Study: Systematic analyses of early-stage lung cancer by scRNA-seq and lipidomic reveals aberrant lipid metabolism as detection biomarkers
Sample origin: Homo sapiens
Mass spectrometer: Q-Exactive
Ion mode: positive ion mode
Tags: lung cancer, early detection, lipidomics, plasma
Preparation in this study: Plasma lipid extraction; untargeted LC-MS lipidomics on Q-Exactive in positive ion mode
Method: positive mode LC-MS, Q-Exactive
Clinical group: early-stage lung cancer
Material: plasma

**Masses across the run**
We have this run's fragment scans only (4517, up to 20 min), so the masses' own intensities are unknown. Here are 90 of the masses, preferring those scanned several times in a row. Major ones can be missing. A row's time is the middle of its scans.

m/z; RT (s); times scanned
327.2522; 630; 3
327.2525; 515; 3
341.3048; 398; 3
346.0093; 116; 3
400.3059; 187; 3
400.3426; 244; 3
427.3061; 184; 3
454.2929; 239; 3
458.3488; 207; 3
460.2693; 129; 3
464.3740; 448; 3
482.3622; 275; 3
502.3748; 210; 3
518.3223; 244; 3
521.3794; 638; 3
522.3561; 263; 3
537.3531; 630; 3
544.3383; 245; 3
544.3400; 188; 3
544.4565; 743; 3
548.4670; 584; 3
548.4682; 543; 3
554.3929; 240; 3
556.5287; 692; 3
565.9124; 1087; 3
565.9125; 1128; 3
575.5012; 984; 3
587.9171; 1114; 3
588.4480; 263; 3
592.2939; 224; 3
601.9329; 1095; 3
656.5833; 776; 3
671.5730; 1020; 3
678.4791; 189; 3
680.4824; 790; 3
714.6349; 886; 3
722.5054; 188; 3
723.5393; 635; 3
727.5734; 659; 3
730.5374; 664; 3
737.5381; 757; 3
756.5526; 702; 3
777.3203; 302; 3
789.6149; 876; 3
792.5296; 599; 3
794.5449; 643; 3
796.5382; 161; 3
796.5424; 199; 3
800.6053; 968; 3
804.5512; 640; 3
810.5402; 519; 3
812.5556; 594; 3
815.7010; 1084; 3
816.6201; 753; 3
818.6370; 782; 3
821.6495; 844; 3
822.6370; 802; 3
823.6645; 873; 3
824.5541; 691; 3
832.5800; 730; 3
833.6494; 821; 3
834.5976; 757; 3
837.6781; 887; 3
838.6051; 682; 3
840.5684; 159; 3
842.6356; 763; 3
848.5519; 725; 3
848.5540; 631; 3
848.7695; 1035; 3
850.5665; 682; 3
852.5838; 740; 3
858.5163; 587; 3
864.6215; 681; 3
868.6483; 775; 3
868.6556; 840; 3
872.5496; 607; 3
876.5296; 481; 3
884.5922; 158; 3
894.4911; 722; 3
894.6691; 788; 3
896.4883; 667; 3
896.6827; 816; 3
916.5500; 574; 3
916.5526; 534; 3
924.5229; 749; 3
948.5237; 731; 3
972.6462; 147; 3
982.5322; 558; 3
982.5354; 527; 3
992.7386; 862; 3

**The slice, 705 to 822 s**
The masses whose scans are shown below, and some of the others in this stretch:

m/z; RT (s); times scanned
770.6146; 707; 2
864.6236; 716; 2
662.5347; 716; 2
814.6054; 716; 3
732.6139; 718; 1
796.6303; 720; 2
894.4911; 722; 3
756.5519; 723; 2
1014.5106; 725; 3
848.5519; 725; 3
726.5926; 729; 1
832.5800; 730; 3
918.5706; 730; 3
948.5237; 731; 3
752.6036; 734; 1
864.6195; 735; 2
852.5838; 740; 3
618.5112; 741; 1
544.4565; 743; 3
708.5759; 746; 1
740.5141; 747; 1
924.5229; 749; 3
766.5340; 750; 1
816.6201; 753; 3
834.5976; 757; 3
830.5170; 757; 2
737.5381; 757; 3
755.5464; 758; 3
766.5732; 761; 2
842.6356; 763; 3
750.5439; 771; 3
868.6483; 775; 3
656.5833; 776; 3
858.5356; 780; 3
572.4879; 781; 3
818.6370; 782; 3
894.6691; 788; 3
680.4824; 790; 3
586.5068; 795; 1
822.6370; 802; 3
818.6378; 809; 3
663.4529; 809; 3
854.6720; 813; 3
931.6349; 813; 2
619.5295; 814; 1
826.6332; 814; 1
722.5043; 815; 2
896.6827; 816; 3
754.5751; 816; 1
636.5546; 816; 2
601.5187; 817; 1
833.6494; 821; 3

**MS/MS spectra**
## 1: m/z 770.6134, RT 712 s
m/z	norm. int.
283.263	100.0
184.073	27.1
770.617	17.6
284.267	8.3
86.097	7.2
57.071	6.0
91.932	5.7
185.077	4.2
Fragments with one fitting formula: 86.097 C5H12N+, 57.071 C4H9+. No formula scored well. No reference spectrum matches.

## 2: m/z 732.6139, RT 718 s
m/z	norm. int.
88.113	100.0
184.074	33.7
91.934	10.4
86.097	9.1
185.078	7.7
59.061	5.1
Fragments with one fitting formula: 88.113 C5H14N+, 86.097 C5H12N+, 59.061 C2H7N2+. No formula scored well. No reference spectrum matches.

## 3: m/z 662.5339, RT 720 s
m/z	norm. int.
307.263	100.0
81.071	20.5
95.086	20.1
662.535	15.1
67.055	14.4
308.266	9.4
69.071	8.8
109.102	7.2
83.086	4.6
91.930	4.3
Fragments with one fitting formula: 95.086 C7H11+, 81.071 C6H9+, 69.071 C5H9+, 67.055 C5H7+. Tentative formulas, best first: C40H72NO6+ 0.46. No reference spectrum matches.

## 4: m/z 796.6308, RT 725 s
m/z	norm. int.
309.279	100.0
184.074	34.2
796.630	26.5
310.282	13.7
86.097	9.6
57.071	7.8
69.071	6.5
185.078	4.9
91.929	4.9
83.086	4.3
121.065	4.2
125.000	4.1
Fragments with one fitting formula: 86.097 C5H12N+, 69.071 C5H9+, 57.071 C4H9+. No formula scored well. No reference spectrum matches.

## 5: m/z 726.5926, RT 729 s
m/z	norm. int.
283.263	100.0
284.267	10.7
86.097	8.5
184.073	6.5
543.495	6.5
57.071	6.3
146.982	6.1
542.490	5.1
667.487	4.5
Likely CCCCCCCCCCCCCCCC(=O)OCCOCCOCCOCCOCCOCCOc1ccc(CCCCCCCC)cc1 or a close isomer (C42H76O8, [M+NH4]+). Class: Benzene and substituted derivatives.
Peak formulas, by exact mass:
m/z 543.495 C33H67O5+ (loss of C9H13NO3)
m/z 283.263 C18H35O2+
m/z 57.071 C4H9+

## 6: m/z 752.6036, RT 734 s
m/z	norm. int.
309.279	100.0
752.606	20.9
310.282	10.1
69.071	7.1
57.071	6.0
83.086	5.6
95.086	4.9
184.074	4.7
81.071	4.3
Likely formula C44H78O8 ([M+NH4]+, ion C44H82NO8+). Class: Benzene and substituted derivatives.
Peak formulas, by exact mass:
m/z 752.606 C44H82NO8+ precursor
m/z 309.279 C20H37O2+
m/z 95.086 C7H11+
m/z 83.086 C6H11+
m/z 81.071 C6H9+
m/z 69.071 C5H9+
m/z 57.071 C4H9+
Ranked candidates for C44H78O8 [M+NH4]+:
CCCCCCCCC=CCCCCCCCC(=O)OCCOCCOCCOCCOCCOCCOc1ccc(CCCCCCCC)cc1 (in silico), p=0.20
something else, p=0.80

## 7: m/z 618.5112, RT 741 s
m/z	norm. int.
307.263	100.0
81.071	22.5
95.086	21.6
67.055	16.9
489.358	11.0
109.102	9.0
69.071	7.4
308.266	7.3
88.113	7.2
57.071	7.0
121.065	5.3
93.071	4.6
Best ion formula, uncertain: C38H68NO5+.
Peak formulas, by exact mass:
m/z 489.358 C30H49O5+ (loss of C8H19N)
m/z 307.263 C20H35O2+
m/z 121.065 C8H9O+
m/z 109.102 C8H13+
m/z 95.086 C7H11+
m/z 93.071 C7H9+
m/z 81.071 C6H9+
m/z 69.071 C5H9+
m/z 67.055 C5H7+
m/z 57.071 C4H9+

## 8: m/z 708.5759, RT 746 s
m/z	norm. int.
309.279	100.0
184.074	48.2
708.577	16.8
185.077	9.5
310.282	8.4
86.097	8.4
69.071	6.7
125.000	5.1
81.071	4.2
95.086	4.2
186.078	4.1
Fragments with one fitting formula: 86.097 C5H12N+, 69.071 C5H9+. No formula scored well. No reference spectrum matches.

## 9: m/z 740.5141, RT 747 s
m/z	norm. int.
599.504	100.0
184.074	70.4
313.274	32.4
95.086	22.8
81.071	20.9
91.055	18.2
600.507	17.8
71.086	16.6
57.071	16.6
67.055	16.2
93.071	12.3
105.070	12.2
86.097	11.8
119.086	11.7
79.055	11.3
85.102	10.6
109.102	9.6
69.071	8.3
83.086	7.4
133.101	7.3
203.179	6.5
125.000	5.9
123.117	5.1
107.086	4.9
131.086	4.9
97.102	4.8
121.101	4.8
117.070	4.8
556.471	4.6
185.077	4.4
Likely formula C41H74NO8P ([M+H]+, ion C41H75NO8P+).
Peak formulas, by exact mass:
m/z 599.504 C39H67O4+ (loss of C2H8NO4P)
m/z 313.274 C19H37O3+
m/z 203.179 C15H23+
m/z 184.074 C5H15NO4P+
m/z 133.101 C10H13+
m/z 131.086 C10H11+
m/z 125.000 C2H6O4P+
m/z 123.117 C9H15+
m/z 121.101 C9H13+
m/z 119.086 C9H11+
m/z 117.070 C9H9+
m/z 109.102 C8H13+
m/z 107.086 C8H11+
m/z 105.070 C8H9+
m/z 97.102 C7H13+
m/z 95.086 C7H11+
m/z 93.071 C7H9+
m/z 91.055 C7H7+
m/z 86.097 C5H12N+
m/z 85.102 C6H13+
m/z 83.086 C6H11+
m/z 81.071 C6H9+
m/z 79.055 C6H7+
m/z 71.086 C5H11+
m/z 69.071 C5H9+
m/z 67.055 C5H7+
m/z 57.071 C4H9+

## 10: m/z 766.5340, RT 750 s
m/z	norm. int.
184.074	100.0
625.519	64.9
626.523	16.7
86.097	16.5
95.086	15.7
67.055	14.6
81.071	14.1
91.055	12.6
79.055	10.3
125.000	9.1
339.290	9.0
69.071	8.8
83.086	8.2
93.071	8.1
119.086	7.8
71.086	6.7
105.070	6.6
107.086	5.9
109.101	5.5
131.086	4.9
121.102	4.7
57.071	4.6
The ion is C41H78NNaO8P+. Class: Glycerophospholipids. This ion alone may not settle the call.
Peak formulas, by exact mass:
m/z 131.086 C10H11+
m/z 121.102 C9H13+
m/z 119.086 C9H11+
m/z 109.101 C8H13+
m/z 107.086 C8H11+
m/z 105.070 C8H9+
m/z 95.086 C7H11+
m/z 93.071 C7H9+
m/z 91.055 C7H7+
m/z 86.097 C5H12N+
m/z 83.086 C6H11+
m/z 81.071 C6H9+
m/z 79.055 C6H7+
m/z 71.086 C5H11+
m/z 69.071 C5H9+
m/z 67.055 C5H7+
m/z 57.071 C4H9+

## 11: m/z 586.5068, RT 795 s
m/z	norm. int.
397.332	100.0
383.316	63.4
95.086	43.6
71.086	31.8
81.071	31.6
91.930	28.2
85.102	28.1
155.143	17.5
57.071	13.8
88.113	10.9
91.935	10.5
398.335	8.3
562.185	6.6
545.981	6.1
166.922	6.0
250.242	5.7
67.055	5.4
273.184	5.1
The ion is C34H68NO6+. Class: Glycerolipids.
Peak formulas, by exact mass:
m/z 397.332 C24H45O4+ (loss of C10H23NO2)
m/z 383.316 C23H43O4+
m/z 273.184 C18H25O2+
m/z 155.143 C10H19O+
m/z 95.086 C7H11+
m/z 85.102 C6H13+
m/z 81.071 C6H9+
m/z 71.086 C5H11+
m/z 67.055 C5H7+
m/z 57.071 C4H9+

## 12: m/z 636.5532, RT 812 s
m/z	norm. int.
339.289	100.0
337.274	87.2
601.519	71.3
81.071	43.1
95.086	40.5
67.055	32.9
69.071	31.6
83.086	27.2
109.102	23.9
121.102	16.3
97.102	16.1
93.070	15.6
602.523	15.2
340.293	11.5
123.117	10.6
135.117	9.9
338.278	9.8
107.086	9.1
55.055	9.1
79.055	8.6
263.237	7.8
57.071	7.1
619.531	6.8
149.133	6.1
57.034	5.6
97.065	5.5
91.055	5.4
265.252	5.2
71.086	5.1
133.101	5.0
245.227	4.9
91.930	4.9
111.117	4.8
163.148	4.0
DG 18:1_18:2, C39H70O5, [M+NH4]+; diacylglycerol by its class-specific fragments.
Peak formulas, by exact mass:
m/z 619.531 C39H71O5+ (loss of NH3)
m/z 601.519 C39H69O4+ (loss of H2O + NH3)
m/z 339.289 C21H39O3+
m/z 337.274 C21H37O3+
m/z 265.252 C18H33O+
m/z 263.237 C18H31O+
m/z 245.227 C18H29+
m/z 163.148 C12H19+
m/z 149.133 C11H17+
m/z 135.117 C10H15+
m/z 133.101 C10H13+
m/z 123.117 C9H15+
m/z 121.102 C9H13+
m/z 111.117 C8H15+
m/z 109.102 C8H13+
m/z 107.086 C8H11+
m/z 97.102 C7H13+
m/z 97.065 C6H9O+
m/z 95.086 C7H11+
m/z 93.070 C7H9+
m/z 91.055 C7H7+
m/z 83.086 C6H11+
m/z 81.071 C6H9+
m/z 79.055 C6H7+
m/z 71.086 C5H11+
m/z 69.071 C5H9+
m/z 67.055 C5H7+
m/z 57.071 C4H9+
m/z 57.034 C3H5O+
m/z 55.055 C4H7+

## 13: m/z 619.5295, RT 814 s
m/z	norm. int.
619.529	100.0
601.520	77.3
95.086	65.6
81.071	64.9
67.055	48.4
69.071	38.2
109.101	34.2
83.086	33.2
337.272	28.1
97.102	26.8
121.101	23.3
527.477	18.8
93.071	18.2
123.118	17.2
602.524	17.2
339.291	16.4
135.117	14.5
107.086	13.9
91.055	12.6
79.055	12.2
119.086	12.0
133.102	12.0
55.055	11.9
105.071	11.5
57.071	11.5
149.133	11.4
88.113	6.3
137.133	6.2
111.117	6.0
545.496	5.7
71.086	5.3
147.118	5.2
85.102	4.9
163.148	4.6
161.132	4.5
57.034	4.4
Elutes with scan 12, and the two masses fit one molecule, C39H70O5, as [M+NH4]+ there and [M+H]+ here. The ion is then C39H71O5+.
Peak formulas, by exact mass:
m/z 619.529 C39H71O5+ precursor
m/z 601.520 C39H69O4+ (loss of H2O)
m/z 545.496 C36H65O3+ (loss of C3H6O2)
m/z 339.291 C21H39O3+
m/z 337.272 C21H37O3+
m/z 163.148 C12H19+
m/z 161.132 C12H17+
m/z 149.133 C11H17+
m/z 147.118 C11H15+
m/z 137.133 C10H17+
m/z 135.117 C10H15+
m/z 133.102 C10H13+
m/z 123.118 C9H15+
m/z 121.101 C9H13+
m/z 119.086 C9H11+
m/z 111.117 C8H15+
m/z 109.101 C8H13+
m/z 107.086 C8H11+
m/z 105.071 C8H9+
m/z 97.102 C7H13+
m/z 95.086 C7H11+
m/z 93.071 C7H9+
m/z 91.055 C7H7+
m/z 85.102 C6H13+
m/z 83.086 C6H11+
m/z 81.071 C6H9+
m/z 79.055 C6H7+
m/z 71.086 C5H11+
m/z 69.071 C5H9+
m/z 67.055 C5H7+
m/z 57.071 C4H9+
m/z 57.034 C3H5O+
m/z 55.055 C4H7+

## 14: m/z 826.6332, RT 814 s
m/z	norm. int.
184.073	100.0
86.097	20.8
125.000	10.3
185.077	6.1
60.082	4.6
Best ion formula, uncertain: C47H89NO8P+.
Peak formulas, by exact mass:
m/z 184.073 C5H15NO4P+
m/z 125.000 C2H6O4P+
m/z 86.097 C5H12N+
m/z 60.082 C3H10N+

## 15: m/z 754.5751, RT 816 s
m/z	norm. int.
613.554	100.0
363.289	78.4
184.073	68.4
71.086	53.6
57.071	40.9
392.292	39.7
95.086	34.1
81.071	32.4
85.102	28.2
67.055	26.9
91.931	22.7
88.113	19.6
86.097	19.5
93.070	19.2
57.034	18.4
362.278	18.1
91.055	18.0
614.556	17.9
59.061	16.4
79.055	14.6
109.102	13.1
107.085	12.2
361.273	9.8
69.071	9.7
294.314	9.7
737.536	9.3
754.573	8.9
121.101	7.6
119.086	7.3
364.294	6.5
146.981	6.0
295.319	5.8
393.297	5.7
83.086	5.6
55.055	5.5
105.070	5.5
Best ion formula, uncertain: C43H81NO7P+. Class: Glycerophospholipids.
Peak formulas, by exact mass:
m/z 754.573 C43H81NO7P+ precursor
m/z 613.554 C41H73O3+ (loss of C2H8NO4P)
m/z 392.292 C20H43NO4P+
m/z 363.289 C23H39O3+
m/z 361.273 C23H37O3+
m/z 294.314 C20H40N+
m/z 184.073 C5H15NO4P+
m/z 121.101 C9H13+
m/z 119.086 C9H11+
m/z 109.102 C8H13+
m/z 107.085 C8H11+
m/z 105.070 C8H9+
m/z 95.086 C7H11+
m/z 93.070 C7H9+
m/z 91.055 C7H7+
m/z 88.113 C5H14N+
m/z 86.097 C5H12N+
m/z 85.102 C6H13+
m/z 83.086 C6H11+
m/z 81.071 C6H9+
m/z 79.055 C6H7+
m/z 71.086 C5H11+
m/z 69.071 C5H9+
m/z 67.055 C5H7+
m/z 57.071 C4H9+
m/z 57.034 C3H5O+
m/z 55.055 C4H7+

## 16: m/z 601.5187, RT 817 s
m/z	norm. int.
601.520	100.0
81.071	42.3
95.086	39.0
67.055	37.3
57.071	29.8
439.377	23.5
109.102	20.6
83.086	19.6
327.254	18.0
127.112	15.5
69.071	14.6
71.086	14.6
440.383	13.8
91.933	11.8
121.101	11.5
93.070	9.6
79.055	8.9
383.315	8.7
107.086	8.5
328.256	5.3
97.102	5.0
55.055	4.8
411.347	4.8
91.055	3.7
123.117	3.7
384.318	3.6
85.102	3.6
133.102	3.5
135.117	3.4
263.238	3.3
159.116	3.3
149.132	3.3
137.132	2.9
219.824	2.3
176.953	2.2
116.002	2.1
Elutes with scan 12, and together they fit one molecule, C39H70O5, as [M+NH4]+ there and [M+H-H2O]+ here. That would make the ion C39H69O4+.
Peak formulas, by exact mass:
m/z 601.520 C39H69O4+ precursor
m/z 439.377 C27H51O4+ (loss of C12H18)
m/z 411.347 C25H47O4+ (loss of C14H22)
m/z 383.315 C23H43O4+
m/z 327.254 C19H35O4+
m/z 263.238 C18H31O+
m/z 149.132 C11H17+
m/z 137.132 C10H17+
m/z 135.117 C10H15+
m/z 133.102 C10H13+
m/z 127.112 C8H15O+
m/z 123.117 C9H15+
m/z 121.101 C9H13+
m/z 109.102 C8H13+
m/z 107.086 C8H11+
m/z 97.102 C7H13+
m/z 95.086 C7H11+
m/z 93.070 C7H9+
m/z 91.055 C7H7+
m/z 85.102 C6H13+
m/z 83.086 C6H11+
m/z 81.071 C6H9+
m/z 79.055 C6H7+
m/z 71.086 C5H11+
m/z 69.071 C5H9+
m/z 67.055 C5H7+
m/z 57.071 C4H9+
m/z 55.055 C4H7+

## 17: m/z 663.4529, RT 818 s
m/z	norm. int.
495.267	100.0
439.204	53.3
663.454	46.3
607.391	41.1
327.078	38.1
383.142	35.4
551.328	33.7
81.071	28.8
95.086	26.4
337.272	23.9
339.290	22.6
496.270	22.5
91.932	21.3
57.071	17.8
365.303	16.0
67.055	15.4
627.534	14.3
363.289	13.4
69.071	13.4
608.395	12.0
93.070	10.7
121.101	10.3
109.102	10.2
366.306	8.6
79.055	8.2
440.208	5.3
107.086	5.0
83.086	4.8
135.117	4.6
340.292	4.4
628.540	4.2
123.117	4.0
Likely Tris(2,4-di-tert-butylphenyl)phosphate, CC(C)(C)c1ccc(OP(=O)(Oc2ccc(C(C)(C)C)cc2C(C)(C)C)Oc2ccc(C(C)(C)C)cc2C(C)(C)C)c(C(C)(C)C)c1 or a close isomer (C42H63O4P, [M+H]+).
Peak formulas, by exact mass:
m/z 663.454 C42H64O4P+ precursor
m/z 607.391 C38H56O4P+ (loss of C4H8)
m/z 551.328 C34H48O4P+ (loss of C8H16)
m/z 495.267 C30H40O4P+ (loss of C12H24)
m/z 439.204 C26H32O4P+
m/z 383.142 C22H24O4P+
m/z 327.078 C18H16O4P+
m/z 135.117 C10H15+
m/z 123.117 C9H15+
m/z 121.101 C9H13+
m/z 109.102 C8H13+
m/z 107.086 C8H11+
m/z 95.086 C7H11+
m/z 93.070 C7H9+
m/z 83.086 C6H11+
m/z 81.071 C6H9+
m/z 79.055 C6H7+
m/z 69.071 C5H9+
m/z 67.055 C5H7+
m/z 57.071 C4H9+
Ranked candidates for C42H63O4P [M+H]+:
Tris(2,4-di-tert-butylphenyl)phosphate, CC(C)(C)c1ccc(OP(=O)(Oc2ccc(C(C)(C)C)cc2C(C)(C)C)Oc2ccc(C(C)(C)C)cc2C(C)(C)C)c(C(C)(C)C)c1, p=0.39
something else, p=0.61

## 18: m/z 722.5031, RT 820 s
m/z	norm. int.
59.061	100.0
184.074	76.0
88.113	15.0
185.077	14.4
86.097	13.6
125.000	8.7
Fragments with one fitting formula: 88.113 C5H14N+, 86.097 C5H12N+, 59.061 C2H7N2+. No formula scored well. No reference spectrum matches.

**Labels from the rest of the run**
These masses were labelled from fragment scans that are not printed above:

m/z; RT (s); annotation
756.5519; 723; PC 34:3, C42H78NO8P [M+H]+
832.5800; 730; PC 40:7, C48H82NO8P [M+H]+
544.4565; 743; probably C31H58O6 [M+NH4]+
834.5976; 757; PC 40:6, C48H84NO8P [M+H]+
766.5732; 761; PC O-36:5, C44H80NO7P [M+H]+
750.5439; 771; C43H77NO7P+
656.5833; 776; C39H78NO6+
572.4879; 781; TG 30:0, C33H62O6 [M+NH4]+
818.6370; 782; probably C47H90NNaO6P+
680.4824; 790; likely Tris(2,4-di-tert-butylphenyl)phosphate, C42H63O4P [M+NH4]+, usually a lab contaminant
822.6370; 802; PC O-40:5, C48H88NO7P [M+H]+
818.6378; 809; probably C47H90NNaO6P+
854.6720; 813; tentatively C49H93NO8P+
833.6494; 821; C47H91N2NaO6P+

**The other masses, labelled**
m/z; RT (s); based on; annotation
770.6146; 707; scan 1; not assigned
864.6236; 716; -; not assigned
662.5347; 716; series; probably an ethoxylated polymer, in a series with steps of C2H4O
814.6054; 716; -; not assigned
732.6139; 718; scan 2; not assigned
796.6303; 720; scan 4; not assigned
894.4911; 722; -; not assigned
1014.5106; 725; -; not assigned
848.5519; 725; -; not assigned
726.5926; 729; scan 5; likely CCCCCCCCCCCCCCCC(=O)OCCOCCOCCOCCOCCOCCOc1ccc(CCCCCCCC)cc1 or an isomer, C42H76O8 [M+NH4]+, usually a lab contaminant
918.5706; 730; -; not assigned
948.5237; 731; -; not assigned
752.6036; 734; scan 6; probably C44H78O8 [M+NH4]+
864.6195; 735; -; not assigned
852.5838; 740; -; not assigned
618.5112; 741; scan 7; tentatively C38H68NO5+
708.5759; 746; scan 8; not assigned
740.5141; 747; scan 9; probably C41H74NO8P [M+H]+
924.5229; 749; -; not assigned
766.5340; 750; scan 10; probably C41H78NNaO8P+
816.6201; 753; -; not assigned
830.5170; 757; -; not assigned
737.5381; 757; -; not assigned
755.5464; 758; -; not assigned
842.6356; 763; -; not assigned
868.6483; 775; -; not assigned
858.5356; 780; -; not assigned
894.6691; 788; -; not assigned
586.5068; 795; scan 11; C34H68NO6+
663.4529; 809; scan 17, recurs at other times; likely Tris(2,4-di-tert-butylphenyl)phosphate or an isomer, C42H63O4P [M+H]+, usually a lab contaminant (perhaps background, or a peak's tail)
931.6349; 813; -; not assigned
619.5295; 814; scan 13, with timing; probably [M+H]+ of the molecule that gives 636.5546 (DG 18:1_18:2)
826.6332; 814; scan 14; tentatively C47H89NO8P+
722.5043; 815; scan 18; not assigned
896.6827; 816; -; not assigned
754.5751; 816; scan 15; tentatively C43H81NO7P+
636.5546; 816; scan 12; DG 18:1_18:2, C39H70O5 [M+NH4]+
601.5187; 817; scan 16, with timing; probably [M+H-H2O]+ of the molecule that gives 636.5546 (DG 18:1_18:2)

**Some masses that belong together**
- At 816 s, 3 masses probably come from one molecule, DG 18:1_18:2 (C39H70O5): 636.5546 [M+NH4]+, 619.5295 [M+H]+ and 601.5187 [M+H-H2O]+.